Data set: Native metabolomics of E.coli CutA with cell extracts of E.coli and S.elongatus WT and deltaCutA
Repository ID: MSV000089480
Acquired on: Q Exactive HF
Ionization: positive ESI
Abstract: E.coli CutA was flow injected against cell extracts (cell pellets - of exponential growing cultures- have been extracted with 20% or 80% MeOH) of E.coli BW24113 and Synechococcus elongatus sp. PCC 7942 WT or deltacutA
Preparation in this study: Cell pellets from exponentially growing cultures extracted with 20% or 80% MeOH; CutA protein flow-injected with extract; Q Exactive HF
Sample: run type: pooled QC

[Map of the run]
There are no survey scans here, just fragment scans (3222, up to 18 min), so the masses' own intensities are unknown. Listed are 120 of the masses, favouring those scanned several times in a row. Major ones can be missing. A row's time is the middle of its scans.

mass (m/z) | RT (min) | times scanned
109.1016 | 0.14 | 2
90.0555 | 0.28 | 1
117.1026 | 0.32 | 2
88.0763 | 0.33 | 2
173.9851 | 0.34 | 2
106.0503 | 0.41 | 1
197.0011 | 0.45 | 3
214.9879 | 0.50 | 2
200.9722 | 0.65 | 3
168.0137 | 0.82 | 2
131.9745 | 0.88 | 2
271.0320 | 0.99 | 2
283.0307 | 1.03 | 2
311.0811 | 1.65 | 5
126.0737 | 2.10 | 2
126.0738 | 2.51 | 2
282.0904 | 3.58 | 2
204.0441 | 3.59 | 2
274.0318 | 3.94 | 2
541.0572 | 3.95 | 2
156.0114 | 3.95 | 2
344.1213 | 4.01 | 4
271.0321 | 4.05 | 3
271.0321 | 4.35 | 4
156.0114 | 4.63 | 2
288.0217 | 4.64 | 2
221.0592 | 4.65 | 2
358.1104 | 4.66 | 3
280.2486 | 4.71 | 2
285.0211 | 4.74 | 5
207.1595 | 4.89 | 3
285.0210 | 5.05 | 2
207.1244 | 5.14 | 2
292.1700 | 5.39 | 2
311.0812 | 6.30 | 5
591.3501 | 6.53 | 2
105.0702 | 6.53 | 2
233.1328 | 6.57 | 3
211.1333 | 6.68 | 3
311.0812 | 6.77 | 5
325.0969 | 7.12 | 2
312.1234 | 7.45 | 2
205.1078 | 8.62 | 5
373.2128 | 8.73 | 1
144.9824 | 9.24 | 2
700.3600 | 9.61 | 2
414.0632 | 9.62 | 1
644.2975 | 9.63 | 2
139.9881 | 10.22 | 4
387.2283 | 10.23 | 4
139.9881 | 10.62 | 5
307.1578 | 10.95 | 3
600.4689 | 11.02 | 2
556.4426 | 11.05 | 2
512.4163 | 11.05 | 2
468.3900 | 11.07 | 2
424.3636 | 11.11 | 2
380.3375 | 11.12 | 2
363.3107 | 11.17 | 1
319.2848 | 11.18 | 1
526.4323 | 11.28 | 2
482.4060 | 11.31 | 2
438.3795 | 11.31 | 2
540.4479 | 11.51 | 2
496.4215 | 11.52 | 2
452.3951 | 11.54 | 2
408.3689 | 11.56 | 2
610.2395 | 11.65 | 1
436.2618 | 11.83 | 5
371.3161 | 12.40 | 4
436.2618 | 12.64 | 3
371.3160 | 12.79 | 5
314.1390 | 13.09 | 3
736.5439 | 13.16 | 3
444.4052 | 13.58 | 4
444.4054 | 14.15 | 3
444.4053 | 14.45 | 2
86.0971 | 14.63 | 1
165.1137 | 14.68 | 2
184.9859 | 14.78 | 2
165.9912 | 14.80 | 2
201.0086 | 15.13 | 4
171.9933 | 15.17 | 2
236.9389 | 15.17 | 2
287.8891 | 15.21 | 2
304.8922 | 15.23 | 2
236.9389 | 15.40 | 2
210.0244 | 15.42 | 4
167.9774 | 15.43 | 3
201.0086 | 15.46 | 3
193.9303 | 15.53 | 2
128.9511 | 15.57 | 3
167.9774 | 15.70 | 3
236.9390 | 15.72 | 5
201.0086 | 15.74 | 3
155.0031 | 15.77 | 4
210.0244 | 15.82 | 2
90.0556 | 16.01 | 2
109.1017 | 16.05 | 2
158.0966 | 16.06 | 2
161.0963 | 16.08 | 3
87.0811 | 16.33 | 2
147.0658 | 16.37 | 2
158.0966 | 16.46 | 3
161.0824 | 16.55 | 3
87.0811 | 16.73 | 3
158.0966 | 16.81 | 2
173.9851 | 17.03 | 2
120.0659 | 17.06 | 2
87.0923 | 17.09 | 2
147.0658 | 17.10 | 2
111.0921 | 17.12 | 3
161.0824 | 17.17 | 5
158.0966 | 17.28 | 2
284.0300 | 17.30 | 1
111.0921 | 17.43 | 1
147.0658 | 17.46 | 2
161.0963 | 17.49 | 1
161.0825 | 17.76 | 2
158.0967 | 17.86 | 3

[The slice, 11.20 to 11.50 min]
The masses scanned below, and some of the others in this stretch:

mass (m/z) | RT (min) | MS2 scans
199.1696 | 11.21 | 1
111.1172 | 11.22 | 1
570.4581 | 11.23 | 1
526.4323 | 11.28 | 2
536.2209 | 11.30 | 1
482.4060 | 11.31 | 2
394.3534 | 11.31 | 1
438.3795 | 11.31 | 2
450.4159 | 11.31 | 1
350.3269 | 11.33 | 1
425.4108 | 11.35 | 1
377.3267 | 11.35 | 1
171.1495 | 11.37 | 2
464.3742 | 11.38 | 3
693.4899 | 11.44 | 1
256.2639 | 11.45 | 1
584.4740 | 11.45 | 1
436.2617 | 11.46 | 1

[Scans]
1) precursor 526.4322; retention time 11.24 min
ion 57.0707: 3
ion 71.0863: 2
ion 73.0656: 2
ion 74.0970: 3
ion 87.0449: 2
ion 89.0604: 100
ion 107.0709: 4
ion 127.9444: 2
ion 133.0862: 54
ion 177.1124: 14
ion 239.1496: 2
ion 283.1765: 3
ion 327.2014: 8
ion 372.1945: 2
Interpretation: Ion C27H60NO8+, likely [M+NH4]+ of C27H56O8; structure open. Class: Organooxygen compounds.
Structure candidates for C27H56O8 [M+NH4]+, most likely first:
0.19 CCCCCCCCCCCCCOCCOCCOCCOCCOCCOCCOCCO
0.10 CCCCCCCCCCCC(C)OCCOCCOCCOCCOCCOCCOCCO (in silico)
0.71 something else
Peak formulas, by exact mass:
m/z 107.0709 C4H11O3+

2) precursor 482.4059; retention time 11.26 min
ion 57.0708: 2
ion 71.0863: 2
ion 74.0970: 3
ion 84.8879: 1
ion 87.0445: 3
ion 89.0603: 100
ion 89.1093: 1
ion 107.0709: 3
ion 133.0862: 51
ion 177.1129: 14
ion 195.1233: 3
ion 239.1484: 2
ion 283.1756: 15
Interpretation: Ion C25H56NO7+, likely [M+NH4]+ of C25H52O7; structure open. Class: Organooxygen compounds.
Structure candidates for C25H52O7 [M+NH4]+, most likely first:
0.27 CCCCCCCCCCCCCOCCOCCOCCOCCOCCOCCO
0.08 CCCCCCCCCCCC(C)OCCOCCOCCOCCOCCOCCO (in silico)
0.65 something else
Peak formulas, by exact mass:
m/z 283.1756 C12H27O7+

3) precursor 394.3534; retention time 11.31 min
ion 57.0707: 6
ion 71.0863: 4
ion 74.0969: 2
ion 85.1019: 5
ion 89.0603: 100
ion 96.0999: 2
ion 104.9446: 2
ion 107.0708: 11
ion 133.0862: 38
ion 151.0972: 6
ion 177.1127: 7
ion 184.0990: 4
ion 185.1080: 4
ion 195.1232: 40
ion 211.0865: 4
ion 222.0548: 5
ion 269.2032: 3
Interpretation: Ion C21H48NO5+, likely [M+NH4]+ of C21H44O5; structure open.
Structure candidates for C21H44O5 [M+NH4]+, most likely first:
0.13 2-[2-[2-(2-tridecoxyethoxy)ethoxy]ethoxy]ethanol, CCCCCCCCCCCCCOCCOCCOCCOCCO
0.06 2-[2-[2-(2-tridecan-7-yloxyethoxy)ethoxy]ethoxy]ethanol, CCCCCCC(CCCCCC)OCCOCCOCCOCCO
0.04 CCCCCCCCCCCC(C)OCCOCCOCCOCCO (in silico)
0.77 something else
Peak formulas, by exact mass:
m/z 57.0707 C4H9+
m/z 71.0863 C5H11+
m/z 85.1019 C6H13+
m/z 107.0708 C4H11O3+
m/z 151.0972 C6H15O4+
m/z 195.1232 C8H19O5+

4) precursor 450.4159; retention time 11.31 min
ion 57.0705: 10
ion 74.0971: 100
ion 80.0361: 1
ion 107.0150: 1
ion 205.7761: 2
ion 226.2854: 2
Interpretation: No formula scored well. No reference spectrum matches.

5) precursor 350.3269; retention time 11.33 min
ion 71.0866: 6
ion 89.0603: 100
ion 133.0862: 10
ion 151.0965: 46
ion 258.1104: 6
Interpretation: [M+NH4]+ of C19H40O4; a weak lead is 2-[2-(2-tridecoxyethoxy)ethoxy]ethanol, CCCCCCCCCCCCCOCCOCCOCCO or something close to it.
Peak formulas, by exact mass:
m/z 71.0866 C5H11+
m/z 151.0965 C6H15O4+

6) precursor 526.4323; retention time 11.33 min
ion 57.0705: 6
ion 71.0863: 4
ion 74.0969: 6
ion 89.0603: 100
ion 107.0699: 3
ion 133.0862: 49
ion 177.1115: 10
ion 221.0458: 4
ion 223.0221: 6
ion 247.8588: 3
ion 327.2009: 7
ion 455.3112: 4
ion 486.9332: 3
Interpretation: Ion C27H60NO8+, likely [M+NH4]+ of C27H56O8; structure open. Class: Organooxygen compounds.
Structure candidates for C27H56O8 [M+NH4]+, most likely first:
0.19 CCCCCCCCCCCCCOCCOCCOCCOCCOCCOCCOCCO
0.10 CCCCCCCCCCCC(C)OCCOCCOCCOCCOCCOCCOCCO (in silico)
0.71 something else
Peak formulas, by exact mass:
m/z 57.0705 C4H9+
m/z 71.0863 C5H11+

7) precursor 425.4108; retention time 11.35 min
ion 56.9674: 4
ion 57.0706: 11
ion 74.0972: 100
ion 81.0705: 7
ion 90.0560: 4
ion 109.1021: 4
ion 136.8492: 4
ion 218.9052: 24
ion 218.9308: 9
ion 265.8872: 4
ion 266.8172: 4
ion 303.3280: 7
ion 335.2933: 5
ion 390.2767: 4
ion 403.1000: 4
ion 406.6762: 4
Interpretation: Ranked ion formulas (unconfirmed): C26H53N2O2+ 0.52. Top candidate: [M+H]+ of C26H52N2O2. Under C26H53N2O2+: fragment formulas: 109.1021 C8H13+, 81.0705 C6H9+, 74.0972 C4H12N+, 57.0706 C4H9+. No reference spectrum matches.

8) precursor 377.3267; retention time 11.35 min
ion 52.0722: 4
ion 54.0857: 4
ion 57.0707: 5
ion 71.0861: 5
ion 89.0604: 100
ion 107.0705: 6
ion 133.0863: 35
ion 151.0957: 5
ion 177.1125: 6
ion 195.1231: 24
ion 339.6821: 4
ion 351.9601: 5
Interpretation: Appears at about the same time as scan 3, and together they fit one molecule, C21H44O5, as [M+NH4]+ there and [M+H]+ here. [M+H]+ of C21H44O5; a weak lead is 2-[2-[2-(2-tridecoxyethoxy)ethoxy]ethoxy]ethanol, CCCCCCCCCCCCCOCCOCCOCCOCCO or something close to it. Class: Organooxygen compounds.
Peak formulas, by exact mass:
m/z 57.0707 C4H9+
m/z 71.0861 C5H11+
m/z 107.0705 C4H11O3+
m/z 195.1231 C8H19O5+

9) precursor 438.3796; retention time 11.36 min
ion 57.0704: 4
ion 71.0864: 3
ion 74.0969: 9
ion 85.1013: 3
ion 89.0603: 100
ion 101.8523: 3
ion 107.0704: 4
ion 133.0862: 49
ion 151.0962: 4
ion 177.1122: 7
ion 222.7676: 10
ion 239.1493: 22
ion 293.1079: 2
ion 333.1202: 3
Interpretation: Ion C23H52NO6+, likely [M+NH4]+ of C23H48O6; structure open. Class: Organooxygen compounds.
Structure candidates for C23H48O6 [M+NH4]+, most likely first:
0.13 2-[2-[2-[2-(2-tridecoxyethoxy)ethoxy]ethoxy]ethoxy]ethanol, CCCCCCCCCCCCCOCCOCCOCCOCCOCCO
0.08 CCCCCCCCCCCC(C)OCCOCCOCCOCCOCCO (in silico)
0.03 CCCCCCCC(CCCCC)OCCOCCOCCOCCOCCO
0.76 something else
Peak formulas, by exact mass:
m/z 107.0704 C4H11O3+
m/z 151.0962 C6H15O4+
m/z 239.1493 C10H23O6+

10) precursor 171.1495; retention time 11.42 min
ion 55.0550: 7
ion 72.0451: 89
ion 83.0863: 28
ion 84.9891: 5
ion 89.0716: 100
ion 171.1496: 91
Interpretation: Ion C9H19N2O+, likely [M+H]+ of C9H18N2O; structure open.
Structure candidates for C9H18N2O [M+H]+, most likely first:
0.28 3-Cyclohexyl-1,1-dimethylurea, CN(C)C(=O)NC1CCCCC1
0.72 something else
Peak formulas, by exact mass:
m/z 55.0550 C4H7+
m/z 72.0451 C3H6NO+ (C6H13N lost)
m/z 83.0863 C6H11+ (C3H8N2O lost)
m/z 89.0716 C3H9N2O+ (C6H10 lost)
m/z 171.1496 precursor

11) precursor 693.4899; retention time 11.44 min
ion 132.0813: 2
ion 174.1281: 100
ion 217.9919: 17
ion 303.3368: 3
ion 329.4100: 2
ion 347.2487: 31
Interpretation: Ranked ion formulas (unconfirmed): C35H69N2O11+ 0.22. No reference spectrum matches.

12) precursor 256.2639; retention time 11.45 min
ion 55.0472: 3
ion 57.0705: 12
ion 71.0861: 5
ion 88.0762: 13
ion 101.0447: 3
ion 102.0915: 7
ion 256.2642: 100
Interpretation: Ion C16H34NO+, likely [M+H]+ of C16H33NO; structure open.
Structure candidates for C16H33NO [M+H]+, most likely first:
0.21 Palmitamide, CCCCCCCCCCCCCCCC(N)=O
0.04 4-Dodecylmorpholine, CCCCCCCCCCCCN1CCOCC1
0.75 something else
Peak formulas, by exact mass:
m/z 57.0705 C4H9+
m/z 71.0861 C5H11+
m/z 88.0762 C4H10NO+
m/z 102.0915 C5H12NO+
m/z 256.2642 precursor

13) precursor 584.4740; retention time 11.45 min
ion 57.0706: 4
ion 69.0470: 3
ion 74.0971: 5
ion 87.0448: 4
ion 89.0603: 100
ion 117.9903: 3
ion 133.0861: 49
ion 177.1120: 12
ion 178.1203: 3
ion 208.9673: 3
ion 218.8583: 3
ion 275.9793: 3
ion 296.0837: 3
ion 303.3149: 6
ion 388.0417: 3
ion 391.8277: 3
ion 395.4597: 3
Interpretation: [M+NH4]+ of C30H62O9; a weak lead is CCCCCCCCCCCCCCOCCOCCOCCOCCOCCOCCOCCOCCO or something close to it. Class: Organooxygen compounds.
Peak formulas, by exact mass:
m/z 87.0448 C4H7O2+
m/z 89.0603 C4H9O2+
m/z 133.0861 C6H13O3+
m/z 177.1120 C8H17O4+

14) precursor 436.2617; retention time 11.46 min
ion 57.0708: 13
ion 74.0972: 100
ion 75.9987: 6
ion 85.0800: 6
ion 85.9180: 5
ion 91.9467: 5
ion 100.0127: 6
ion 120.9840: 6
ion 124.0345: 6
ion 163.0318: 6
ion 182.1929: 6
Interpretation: Ranked ion formulas (unconfirmed): C24H39NO4P+ 0.31. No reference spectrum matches.

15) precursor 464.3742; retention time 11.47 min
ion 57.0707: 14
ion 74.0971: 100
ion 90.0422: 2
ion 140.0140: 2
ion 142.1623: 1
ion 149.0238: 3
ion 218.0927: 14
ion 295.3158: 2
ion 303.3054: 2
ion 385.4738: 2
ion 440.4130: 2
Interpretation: Tentative composition C28H50NO4+.
Peak formulas, by exact mass:
m/z 57.0707 C4H9+
m/z 74.0971 C4H12N+

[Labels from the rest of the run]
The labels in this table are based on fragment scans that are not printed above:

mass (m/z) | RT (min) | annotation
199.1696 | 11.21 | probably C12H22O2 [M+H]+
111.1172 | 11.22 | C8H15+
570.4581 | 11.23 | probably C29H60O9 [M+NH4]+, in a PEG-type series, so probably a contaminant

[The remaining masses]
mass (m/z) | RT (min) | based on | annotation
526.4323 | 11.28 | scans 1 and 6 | probably C27H56O8 [M+NH4]+, in a PEG-type series, so probably a contaminant
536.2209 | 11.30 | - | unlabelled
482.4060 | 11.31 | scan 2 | probably C25H52O7 [M+NH4]+, in a PEG-type series, so probably a contaminant
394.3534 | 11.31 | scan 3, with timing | probably [M+NH4]+ of the molecule that gives 377.3267 (C21H44O5), usually a lab contaminant
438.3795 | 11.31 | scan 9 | probably C23H48O6 [M+NH4]+, in a PEG-type series, so probably a contaminant
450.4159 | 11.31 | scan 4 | unlabelled
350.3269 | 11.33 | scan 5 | tentatively 2-[2-(2-tridecoxyethoxy)ethoxy]ethanol or an isomer, C19H40O4 [M+NH4]+, usually a lab contaminant
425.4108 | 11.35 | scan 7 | unlabelled
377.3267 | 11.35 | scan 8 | tentatively 2-[2-[2-(2-tridecoxyethoxy)ethoxy]ethoxy]ethanol or an isomer, C21H44O5 [M+H]+, usually a lab contaminant
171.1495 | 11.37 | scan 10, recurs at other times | probably C9H18N2O [M+H]+ (perhaps background, or a peak's tail)
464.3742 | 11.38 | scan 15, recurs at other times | tentatively C28H50NO4+ (perhaps background, or a peak's tail)
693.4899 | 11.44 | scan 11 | unlabelled
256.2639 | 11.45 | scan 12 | probably C16H33NO [M+H]+
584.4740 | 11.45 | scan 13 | tentatively CCCCCCCCCCCCCCOCCOCCOCCOCCOCCOCCOCCOCCO or an isomer, C30H62O9 [M+NH4]+, usually a lab contaminant
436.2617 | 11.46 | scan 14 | unlabelled

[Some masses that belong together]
- At 11.35 min, 2 masses probably come from one molecule, tentatively 2-[2-[2-(2-tridecoxyethoxy)ethoxy]ethoxy]ethanol or an isomer (C21H44O5), usually a lab contaminant: 377.3267 [M+H]+ and 394.3534 [M+NH4]+.